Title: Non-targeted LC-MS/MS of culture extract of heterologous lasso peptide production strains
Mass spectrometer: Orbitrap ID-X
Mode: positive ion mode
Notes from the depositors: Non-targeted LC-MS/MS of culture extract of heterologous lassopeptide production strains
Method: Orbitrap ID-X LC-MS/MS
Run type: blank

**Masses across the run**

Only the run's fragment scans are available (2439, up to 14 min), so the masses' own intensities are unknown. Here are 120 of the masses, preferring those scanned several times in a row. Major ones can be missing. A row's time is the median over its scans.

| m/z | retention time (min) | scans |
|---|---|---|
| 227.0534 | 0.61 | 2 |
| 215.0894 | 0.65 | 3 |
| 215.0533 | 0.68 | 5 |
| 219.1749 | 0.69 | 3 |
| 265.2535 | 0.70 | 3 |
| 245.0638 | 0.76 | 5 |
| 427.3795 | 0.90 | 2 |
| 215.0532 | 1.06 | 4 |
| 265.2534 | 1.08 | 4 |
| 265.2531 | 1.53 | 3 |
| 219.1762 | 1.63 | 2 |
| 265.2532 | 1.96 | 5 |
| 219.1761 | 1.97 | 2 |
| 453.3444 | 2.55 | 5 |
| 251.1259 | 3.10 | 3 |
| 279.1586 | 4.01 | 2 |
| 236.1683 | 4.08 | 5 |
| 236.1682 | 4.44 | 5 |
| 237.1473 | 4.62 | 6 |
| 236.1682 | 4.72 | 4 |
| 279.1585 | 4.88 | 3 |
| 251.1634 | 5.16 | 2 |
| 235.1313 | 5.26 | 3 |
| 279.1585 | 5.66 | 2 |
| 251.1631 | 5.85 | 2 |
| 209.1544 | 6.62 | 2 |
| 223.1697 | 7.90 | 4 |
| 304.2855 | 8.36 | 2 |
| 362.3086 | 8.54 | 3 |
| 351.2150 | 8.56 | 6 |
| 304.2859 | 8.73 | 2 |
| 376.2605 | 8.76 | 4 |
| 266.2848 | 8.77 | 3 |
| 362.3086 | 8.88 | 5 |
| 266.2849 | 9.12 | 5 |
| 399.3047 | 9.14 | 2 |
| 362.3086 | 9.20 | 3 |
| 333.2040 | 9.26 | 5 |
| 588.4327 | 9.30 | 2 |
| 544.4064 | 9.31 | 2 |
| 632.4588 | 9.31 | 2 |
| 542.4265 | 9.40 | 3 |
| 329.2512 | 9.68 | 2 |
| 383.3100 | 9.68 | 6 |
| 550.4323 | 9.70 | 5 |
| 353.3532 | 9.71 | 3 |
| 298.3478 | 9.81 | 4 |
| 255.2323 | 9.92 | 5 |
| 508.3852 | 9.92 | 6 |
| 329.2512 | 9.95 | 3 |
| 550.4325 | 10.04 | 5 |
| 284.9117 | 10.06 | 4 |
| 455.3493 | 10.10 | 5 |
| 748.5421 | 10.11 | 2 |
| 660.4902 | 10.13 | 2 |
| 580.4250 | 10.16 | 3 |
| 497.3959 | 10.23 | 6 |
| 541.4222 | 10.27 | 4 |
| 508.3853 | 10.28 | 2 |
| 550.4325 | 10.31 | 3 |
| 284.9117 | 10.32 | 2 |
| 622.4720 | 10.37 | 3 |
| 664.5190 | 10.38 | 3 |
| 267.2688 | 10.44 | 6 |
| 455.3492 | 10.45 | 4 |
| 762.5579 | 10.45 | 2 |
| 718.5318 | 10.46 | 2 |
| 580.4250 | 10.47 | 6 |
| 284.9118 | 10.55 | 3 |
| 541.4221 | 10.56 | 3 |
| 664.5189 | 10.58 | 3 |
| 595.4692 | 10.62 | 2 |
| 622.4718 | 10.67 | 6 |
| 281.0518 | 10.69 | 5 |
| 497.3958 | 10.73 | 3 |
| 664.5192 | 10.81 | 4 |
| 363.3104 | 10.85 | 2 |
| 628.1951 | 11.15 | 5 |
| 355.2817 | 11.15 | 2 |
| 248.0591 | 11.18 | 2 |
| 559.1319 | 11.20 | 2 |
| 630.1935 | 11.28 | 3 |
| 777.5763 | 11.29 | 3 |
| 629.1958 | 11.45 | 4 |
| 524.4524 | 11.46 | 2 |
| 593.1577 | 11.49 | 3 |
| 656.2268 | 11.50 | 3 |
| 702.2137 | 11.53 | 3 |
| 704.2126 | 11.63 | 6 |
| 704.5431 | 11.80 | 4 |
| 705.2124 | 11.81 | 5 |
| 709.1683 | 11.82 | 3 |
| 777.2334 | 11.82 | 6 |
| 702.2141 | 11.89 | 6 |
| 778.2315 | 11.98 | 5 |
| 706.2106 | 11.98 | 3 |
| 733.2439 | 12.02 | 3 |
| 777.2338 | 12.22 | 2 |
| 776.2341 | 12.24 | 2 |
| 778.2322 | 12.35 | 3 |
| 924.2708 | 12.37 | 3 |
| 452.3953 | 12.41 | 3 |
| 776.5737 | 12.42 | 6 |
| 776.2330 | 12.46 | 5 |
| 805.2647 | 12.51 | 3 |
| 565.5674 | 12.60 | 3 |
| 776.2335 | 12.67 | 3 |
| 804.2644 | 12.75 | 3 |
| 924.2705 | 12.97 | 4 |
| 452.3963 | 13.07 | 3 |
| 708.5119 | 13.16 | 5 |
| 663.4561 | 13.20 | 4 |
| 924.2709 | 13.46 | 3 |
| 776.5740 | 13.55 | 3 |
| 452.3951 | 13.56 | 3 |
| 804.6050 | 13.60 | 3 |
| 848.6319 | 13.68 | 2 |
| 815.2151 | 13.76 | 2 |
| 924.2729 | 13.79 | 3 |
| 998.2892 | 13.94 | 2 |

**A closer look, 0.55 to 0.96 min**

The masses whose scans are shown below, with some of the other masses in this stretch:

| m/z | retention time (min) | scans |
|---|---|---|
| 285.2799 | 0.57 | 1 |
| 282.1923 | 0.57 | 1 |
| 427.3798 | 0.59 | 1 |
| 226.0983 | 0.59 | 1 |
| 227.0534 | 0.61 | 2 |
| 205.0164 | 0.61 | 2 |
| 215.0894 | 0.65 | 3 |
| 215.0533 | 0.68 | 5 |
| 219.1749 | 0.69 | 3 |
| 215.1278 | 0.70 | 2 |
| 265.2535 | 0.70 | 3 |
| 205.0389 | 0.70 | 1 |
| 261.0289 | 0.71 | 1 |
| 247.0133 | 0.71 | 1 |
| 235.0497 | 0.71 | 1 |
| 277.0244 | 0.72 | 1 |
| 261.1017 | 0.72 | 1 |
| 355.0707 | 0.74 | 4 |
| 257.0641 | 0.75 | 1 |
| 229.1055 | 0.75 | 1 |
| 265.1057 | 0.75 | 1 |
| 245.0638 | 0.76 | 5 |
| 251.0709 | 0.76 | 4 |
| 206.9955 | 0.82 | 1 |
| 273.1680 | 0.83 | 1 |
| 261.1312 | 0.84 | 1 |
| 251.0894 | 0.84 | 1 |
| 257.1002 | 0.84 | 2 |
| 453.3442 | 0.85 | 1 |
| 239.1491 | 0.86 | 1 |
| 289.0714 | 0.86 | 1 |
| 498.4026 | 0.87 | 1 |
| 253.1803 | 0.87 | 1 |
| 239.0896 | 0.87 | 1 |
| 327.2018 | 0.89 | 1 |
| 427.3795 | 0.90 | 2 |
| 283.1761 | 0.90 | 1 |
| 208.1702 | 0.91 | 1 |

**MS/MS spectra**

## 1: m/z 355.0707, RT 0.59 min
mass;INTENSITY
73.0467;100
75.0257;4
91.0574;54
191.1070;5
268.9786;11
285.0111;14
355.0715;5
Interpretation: Likely siloxane background ion.

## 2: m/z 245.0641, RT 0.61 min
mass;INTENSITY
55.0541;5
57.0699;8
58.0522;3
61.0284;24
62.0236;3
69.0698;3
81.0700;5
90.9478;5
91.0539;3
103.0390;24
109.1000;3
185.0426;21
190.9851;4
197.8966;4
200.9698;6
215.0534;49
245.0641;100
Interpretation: Ion formula probably C8H14NaO7+.
Peak assignments:
- 55.0541 C4H7+
- 57.0699 C4H9+
- 61.0284 C2H5O2+
- 69.0698 C5H9+
- 81.0700 C6H9+
- 91.0539 C7H7+
- 103.0390 C4H7O3+
- 185.0426 C6H10NaO5+ loss of C2H4O2
- 215.0534 C7H12NaO6+ loss of CH2O
- 245.0641 precursor

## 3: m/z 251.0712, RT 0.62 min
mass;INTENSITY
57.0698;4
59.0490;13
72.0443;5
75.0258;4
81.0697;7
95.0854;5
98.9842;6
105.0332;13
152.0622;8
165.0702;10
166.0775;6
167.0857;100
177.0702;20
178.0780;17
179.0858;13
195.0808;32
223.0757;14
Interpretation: Likely formula C16H10O3 ([M+H]+, ion C16H11O3+).
Ranked candidates for C16H10O3 [M+H]+:
- 2,3-Diphenylmaleic anhydride, O=C1OC(=O)C(c2ccccc2)=C1c1ccccc1 0.20
- not listed 0.80
Peak assignments:
- 105.0332 C7H5O+
- 165.0702 C13H9+ loss of C3H2O3
- 167.0857 C13H11+ loss of C3O3
- 177.0702 C14H9+ loss of C2H2O3
- 178.0780 C14H10+•
- 179.0858 C14H11+ loss of C2O3
- 195.0808 C14H11O+ loss of C2O2
- 223.0757 C15H11O2+ loss of CO

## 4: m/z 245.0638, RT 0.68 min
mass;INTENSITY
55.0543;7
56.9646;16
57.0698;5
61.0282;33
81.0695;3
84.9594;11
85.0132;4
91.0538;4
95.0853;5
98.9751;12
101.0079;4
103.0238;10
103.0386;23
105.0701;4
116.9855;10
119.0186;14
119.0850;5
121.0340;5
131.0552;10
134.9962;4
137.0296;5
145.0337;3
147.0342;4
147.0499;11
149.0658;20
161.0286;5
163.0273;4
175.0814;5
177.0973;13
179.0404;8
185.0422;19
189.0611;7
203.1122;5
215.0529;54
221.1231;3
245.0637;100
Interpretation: Ion formula probably C8H14NaO7+. A better scan would help confirm this.

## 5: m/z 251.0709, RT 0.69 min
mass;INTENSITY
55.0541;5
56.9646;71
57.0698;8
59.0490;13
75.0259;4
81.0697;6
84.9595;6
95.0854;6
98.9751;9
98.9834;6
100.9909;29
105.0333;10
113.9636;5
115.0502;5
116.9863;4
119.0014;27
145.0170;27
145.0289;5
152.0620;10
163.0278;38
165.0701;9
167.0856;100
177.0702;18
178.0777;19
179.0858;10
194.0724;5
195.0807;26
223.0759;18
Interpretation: Ion formula C16H11O3+; adduct and structure open.

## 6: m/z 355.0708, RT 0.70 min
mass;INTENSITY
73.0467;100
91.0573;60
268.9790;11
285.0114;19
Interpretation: Likely siloxane background ion.

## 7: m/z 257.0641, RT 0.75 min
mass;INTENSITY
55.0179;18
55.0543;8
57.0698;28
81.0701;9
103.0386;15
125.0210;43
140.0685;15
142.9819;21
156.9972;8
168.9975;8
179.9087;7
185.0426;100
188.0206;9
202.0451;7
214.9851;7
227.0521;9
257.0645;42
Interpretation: Ion formula probably C9H14NaO7+.
Peak assignments:
- 55.0179 C3H3O+
- 55.0543 C4H7+
- 57.0698 C4H9+
- 81.0701 C6H9+
- 103.0386 C4H7O3+
- 125.0210 C4H6NaO3+
- 185.0426 C6H10NaO5+ loss of C3H4O2
- 227.0521 C8H12NaO6+ loss of CH2O
- 257.0645 precursor

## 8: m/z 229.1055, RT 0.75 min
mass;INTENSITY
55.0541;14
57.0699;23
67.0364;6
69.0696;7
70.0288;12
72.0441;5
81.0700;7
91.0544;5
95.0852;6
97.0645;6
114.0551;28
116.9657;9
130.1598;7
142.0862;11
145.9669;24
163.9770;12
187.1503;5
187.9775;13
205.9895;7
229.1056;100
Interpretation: By mass alone: 95.0852 C7H11+, 91.0544 C7H7+, 81.0700 C6H9+, 72.0441 C3H6NO+, 70.0288 C3H4NO+, 69.0696 C5H9+, 57.0699 C4H9+, 55.0541 C4H7+. Often a marker: 91.0544 (benzyl or tropylium); isomers are possible.

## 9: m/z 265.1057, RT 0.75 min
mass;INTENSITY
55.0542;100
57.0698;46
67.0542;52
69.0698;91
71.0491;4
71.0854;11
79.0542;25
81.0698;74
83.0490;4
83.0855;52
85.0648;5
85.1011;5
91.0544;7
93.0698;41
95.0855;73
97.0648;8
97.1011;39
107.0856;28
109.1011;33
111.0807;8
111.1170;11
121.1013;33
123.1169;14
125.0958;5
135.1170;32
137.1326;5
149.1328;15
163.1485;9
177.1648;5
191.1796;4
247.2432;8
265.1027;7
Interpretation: By mass alone: 135.1170 C10H15+, 123.1169 C9H15+, 121.1013 C9H13+, 111.1170 C8H15+, 111.0807 C7H11O+, 109.1011 C8H13+, 107.0856 C8H11+, 97.1011 C7H13+, 95.0855 C7H11+, 93.0698 C7H9+, 91.0544 C7H7+, 85.1011 C6H13+, 83.0855 C6H11+, 81.0698 C6H9+, 79.0542 C6H7+, 71.0854 C5H11+, 69.0698 C5H9+, 67.0542 C5H7+, 57.0698 C4H9+, 55.0542 C4H7+. Ranked ion formulas (unconfirmed): C18H17S+, score 0.10.

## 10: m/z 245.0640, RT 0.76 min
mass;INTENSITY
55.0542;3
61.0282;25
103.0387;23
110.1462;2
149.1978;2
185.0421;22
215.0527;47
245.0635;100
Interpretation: Ion formula probably C8H14NaO7+.
Peak assignments:
- 55.0542 C4H7+
- 61.0282 C2H5O2+
- 103.0387 C4H7O3+
- 185.0421 C6H10NaO5+ loss of C2H4O2
- 215.0527 C7H12NaO6+ loss of CH2O
- 245.0635 precursor

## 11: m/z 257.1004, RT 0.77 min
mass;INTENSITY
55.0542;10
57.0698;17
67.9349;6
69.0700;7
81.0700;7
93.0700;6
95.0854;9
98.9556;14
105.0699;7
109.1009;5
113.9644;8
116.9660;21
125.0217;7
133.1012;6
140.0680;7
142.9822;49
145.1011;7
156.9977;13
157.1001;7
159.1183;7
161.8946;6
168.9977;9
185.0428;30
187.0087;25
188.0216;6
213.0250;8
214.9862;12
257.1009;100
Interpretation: Ion formula probably C11H14N4NaO2+. This ion alone may not settle the call.

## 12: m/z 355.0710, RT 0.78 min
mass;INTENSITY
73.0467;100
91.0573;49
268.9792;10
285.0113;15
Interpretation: Likely siloxane background ion.

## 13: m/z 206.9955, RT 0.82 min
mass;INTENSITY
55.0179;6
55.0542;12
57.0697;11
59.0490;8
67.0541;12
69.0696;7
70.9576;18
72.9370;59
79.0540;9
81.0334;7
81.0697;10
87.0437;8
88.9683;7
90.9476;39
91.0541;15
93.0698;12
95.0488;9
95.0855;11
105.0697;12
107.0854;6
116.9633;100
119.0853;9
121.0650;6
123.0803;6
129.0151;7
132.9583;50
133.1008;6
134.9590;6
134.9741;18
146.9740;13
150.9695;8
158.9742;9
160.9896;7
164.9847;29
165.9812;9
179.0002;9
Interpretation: Precursor loses C2H2O to 164.9847, C2H4O2 to 146.9740. By mass alone: 87.0437 C4H7O2+, 67.0541 C5H7+, 55.0542 C4H7+, 55.0179 C3H3O+.

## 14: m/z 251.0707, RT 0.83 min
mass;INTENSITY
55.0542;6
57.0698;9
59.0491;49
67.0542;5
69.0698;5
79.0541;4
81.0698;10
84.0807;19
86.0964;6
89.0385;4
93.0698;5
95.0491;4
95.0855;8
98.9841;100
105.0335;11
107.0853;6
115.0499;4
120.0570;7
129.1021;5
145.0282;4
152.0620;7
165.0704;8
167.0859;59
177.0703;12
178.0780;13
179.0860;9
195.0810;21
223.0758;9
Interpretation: Precursor loses C2H2O3 to 177.0703. By mass alone: 95.0855 C7H11+, 93.0698 C7H9+, 86.0964 C5H12N+, 84.0807 C5H10N+, 81.0698 C6H9+, 69.0698 C5H9+, 67.0542 C5H7+, 59.0491 C3H7O+, 57.0698 C4H9+, 55.0542 C4H7+. Often a marker: 84.0807 (lysine or pipecolate immonium); isomers are possible.

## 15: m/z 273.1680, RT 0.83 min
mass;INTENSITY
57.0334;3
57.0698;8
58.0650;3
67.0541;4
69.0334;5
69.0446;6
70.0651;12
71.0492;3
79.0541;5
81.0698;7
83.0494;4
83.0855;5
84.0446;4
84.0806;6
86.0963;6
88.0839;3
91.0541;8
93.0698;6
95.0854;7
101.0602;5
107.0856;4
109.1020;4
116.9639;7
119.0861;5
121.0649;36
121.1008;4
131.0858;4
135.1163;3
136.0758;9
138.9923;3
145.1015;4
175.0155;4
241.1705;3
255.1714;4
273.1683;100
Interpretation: By mass alone: 145.1015 C11H13+, 135.1163 C10H15+, 131.0858 C10H11+, 121.1008 C9H13+, 119.0861 C9H11+, 109.1020 C8H13+, 107.0856 C8H11+, 95.0854 C7H11+, 93.0698 C7H9+, 91.0541 C7H7+, 86.0963 C5H12N+, 84.0806 C5H10N+, 84.0446 C4H6NO+, 83.0855 C6H11+, 83.0494 C5H7O+, 81.0698 C6H9+, 79.0541 C6H7+, 70.0651 C4H8N+, 69.0446 C3H5N2+, 67.0541 C5H7+, 58.0650 C3H8N+, 57.0698 C4H9+, 57.0334 C3H5O+. Often a marker: 91.0541 (benzyl or tropylium), 86.0963 (leucine or isoleucine immonium), 84.0806 (lysine or pipecolate immonium); isomers are possible.

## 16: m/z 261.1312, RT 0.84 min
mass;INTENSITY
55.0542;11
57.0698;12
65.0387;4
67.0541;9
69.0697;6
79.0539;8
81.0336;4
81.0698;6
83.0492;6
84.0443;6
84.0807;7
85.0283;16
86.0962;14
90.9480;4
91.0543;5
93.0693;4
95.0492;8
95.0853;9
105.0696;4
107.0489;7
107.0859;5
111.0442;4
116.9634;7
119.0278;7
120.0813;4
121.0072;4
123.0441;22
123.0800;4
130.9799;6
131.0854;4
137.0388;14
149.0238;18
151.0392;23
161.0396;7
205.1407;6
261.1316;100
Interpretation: By mass alone: 131.0854 C10H11+, 120.0813 C8H10N+, 107.0859 C8H11+, 105.0696 C8H9+, 95.0853 C7H11+, 93.0693 C7H9+, 91.0543 C7H7+, 86.0962 C5H12N+, 85.0283 C4H5O2+, 84.0807 C5H10N+, 84.0443 C4H6NO+, 81.0698 C6H9+, 79.0539 C6H7+, 69.0697 C5H9+, 67.0541 C5H7+, 65.0387 C5H5+, 57.0698 C4H9+, 55.0542 C4H7+. Often a marker: 120.0813 (phenylalanine immonium), 91.0543 (benzyl or tropylium), 86.0962 (leucine or isoleucine immonium); isomers are possible.

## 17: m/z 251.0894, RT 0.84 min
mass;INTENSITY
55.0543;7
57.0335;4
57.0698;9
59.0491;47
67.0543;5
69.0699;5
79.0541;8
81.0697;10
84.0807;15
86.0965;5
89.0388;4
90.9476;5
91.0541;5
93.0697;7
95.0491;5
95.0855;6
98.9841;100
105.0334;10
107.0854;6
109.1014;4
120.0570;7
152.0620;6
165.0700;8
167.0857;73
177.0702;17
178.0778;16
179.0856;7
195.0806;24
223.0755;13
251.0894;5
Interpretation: By mass alone: 107.0854 C8H11+, 95.0855 C7H11+, 93.0697 C7H9+, 84.0807 C5H10N+, 81.0697 C6H9+, 79.0541 C6H7+, 67.0543 C5H7+, 59.0491 C3H7O+, 57.0698 C4H9+, 55.0543 C4H7+.

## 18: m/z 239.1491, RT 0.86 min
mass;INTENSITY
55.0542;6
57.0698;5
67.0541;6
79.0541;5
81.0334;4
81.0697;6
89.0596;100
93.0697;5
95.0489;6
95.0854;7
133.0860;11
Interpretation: Likely pentaethylene glycol, OCCOCCOCCOCCOCCO (C10H22O6, [M+H]+).
Ranked candidates for C10H22O6 [M+H]+:
- pentaethylene glycol, OCCOCCOCCOCCOCCO 0.79
- not listed 0.21
Peak assignments:
- 55.0542 C4H7+
- 57.0698 C4H9+
- 67.0541 C5H7+
- 79.0541 C6H7+
- 81.0334 C5H5O+
- 81.0697 C6H9+
- 89.0596 C4H9O2+ (*CCOCCO)
- 93.0697 C7H9+
- 95.0489 C6H7O+
- 95.0854 C7H11+

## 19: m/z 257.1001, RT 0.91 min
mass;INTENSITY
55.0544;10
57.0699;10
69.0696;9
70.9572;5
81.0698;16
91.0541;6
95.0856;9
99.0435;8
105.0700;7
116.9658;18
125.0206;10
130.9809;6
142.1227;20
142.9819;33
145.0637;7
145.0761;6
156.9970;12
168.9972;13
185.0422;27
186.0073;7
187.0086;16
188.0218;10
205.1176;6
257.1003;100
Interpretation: By mass alone: 145.0761 C9H9N2+, 105.0700 C8H9+, 95.0856 C7H11+, 91.0541 C7H7+, 81.0698 C6H9+, 69.0696 C5H9+, 57.0699 C4H9+, 55.0544 C4H7+. Often a marker: 91.0541 (benzyl or tropylium); isomers are possible.

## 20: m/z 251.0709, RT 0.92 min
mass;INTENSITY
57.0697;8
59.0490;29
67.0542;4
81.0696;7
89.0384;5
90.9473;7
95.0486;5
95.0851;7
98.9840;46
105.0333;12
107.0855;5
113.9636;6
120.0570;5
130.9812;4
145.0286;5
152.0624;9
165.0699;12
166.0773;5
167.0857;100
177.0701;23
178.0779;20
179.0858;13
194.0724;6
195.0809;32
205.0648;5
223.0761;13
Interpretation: Likely formula C16H10O3 ([M+H]+, ion C16H11O3+).
Ranked candidates for C16H10O3 [M+H]+:
- 2,3-Diphenylmaleic anhydride, O=C1OC(=O)C(c2ccccc2)=C1c1ccccc1 0.20
- not listed 0.80
Peak assignments:
- 89.0384 C7H5+
- 105.0333 C7H5O+
- 145.0286 C9H5O2+
- 165.0699 C13H9+ loss of C3H2O3
- 167.0857 C13H11+ loss of C3O3
- 177.0701 C14H9+ loss of C2H2O3
- 178.0779 C14H10+•
- 179.0858 C14H11+ loss of C2O3
- 195.0809 C14H11O+ loss of C2O2
- 205.0648 C15H9O+ loss of CH2O2
- 223.0761 C15H11O2+ loss of CO

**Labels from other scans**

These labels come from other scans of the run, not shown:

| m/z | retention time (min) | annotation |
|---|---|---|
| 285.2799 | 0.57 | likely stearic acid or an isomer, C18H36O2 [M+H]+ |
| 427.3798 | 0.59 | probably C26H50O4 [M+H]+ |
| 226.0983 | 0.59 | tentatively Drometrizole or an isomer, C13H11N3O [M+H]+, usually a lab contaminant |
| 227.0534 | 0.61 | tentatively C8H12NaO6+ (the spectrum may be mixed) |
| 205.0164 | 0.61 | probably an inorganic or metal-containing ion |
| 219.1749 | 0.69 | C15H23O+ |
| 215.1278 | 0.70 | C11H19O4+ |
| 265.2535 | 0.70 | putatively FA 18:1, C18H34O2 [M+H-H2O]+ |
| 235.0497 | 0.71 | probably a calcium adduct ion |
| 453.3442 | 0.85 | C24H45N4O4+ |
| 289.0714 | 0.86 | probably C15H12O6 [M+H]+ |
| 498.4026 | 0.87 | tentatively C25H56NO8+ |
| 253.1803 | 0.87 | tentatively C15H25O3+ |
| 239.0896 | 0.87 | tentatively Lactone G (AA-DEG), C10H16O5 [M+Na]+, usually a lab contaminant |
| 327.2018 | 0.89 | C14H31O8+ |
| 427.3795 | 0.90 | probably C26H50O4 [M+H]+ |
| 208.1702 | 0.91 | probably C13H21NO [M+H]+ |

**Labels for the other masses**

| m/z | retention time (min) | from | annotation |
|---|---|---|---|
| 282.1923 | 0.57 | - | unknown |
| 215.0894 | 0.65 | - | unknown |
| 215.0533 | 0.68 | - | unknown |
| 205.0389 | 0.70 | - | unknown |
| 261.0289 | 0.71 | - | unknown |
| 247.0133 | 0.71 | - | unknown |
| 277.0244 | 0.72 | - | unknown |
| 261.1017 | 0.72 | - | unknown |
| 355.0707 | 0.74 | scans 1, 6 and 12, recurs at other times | probably a siloxane background ion (perhaps background, or a peak's tail) |
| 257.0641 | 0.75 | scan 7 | tentatively C9H14NaO7+ |
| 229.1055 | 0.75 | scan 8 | unknown |
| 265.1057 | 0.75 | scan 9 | unknown |
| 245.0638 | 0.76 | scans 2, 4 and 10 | tentatively C8H14NaO7+ |
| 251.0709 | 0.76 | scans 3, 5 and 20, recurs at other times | probably C16H10O3 [M+H]+ (perhaps background, or a peak's tail) |
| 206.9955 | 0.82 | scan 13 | unknown |
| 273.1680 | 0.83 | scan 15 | unknown |
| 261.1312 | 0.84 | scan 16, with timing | probably [M+Na]+ of the molecule that gives 239.1491 (likely pentaethylene glycol), usually a lab contaminant |
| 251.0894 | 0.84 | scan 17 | unknown |
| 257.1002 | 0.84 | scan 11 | tentatively C11H14N4NaO2+ |
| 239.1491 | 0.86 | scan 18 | likely pentaethylene glycol, C10H22O6 [M+H]+, usually a lab contaminant |
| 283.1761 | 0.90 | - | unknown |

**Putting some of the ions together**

- At 0.86 min, 2 masses probably come from one molecule, likely pentaethylene glycol (C10H22O6), usually a lab contaminant: 239.1491 [M+H]+ and 261.1312 [M+Na]+.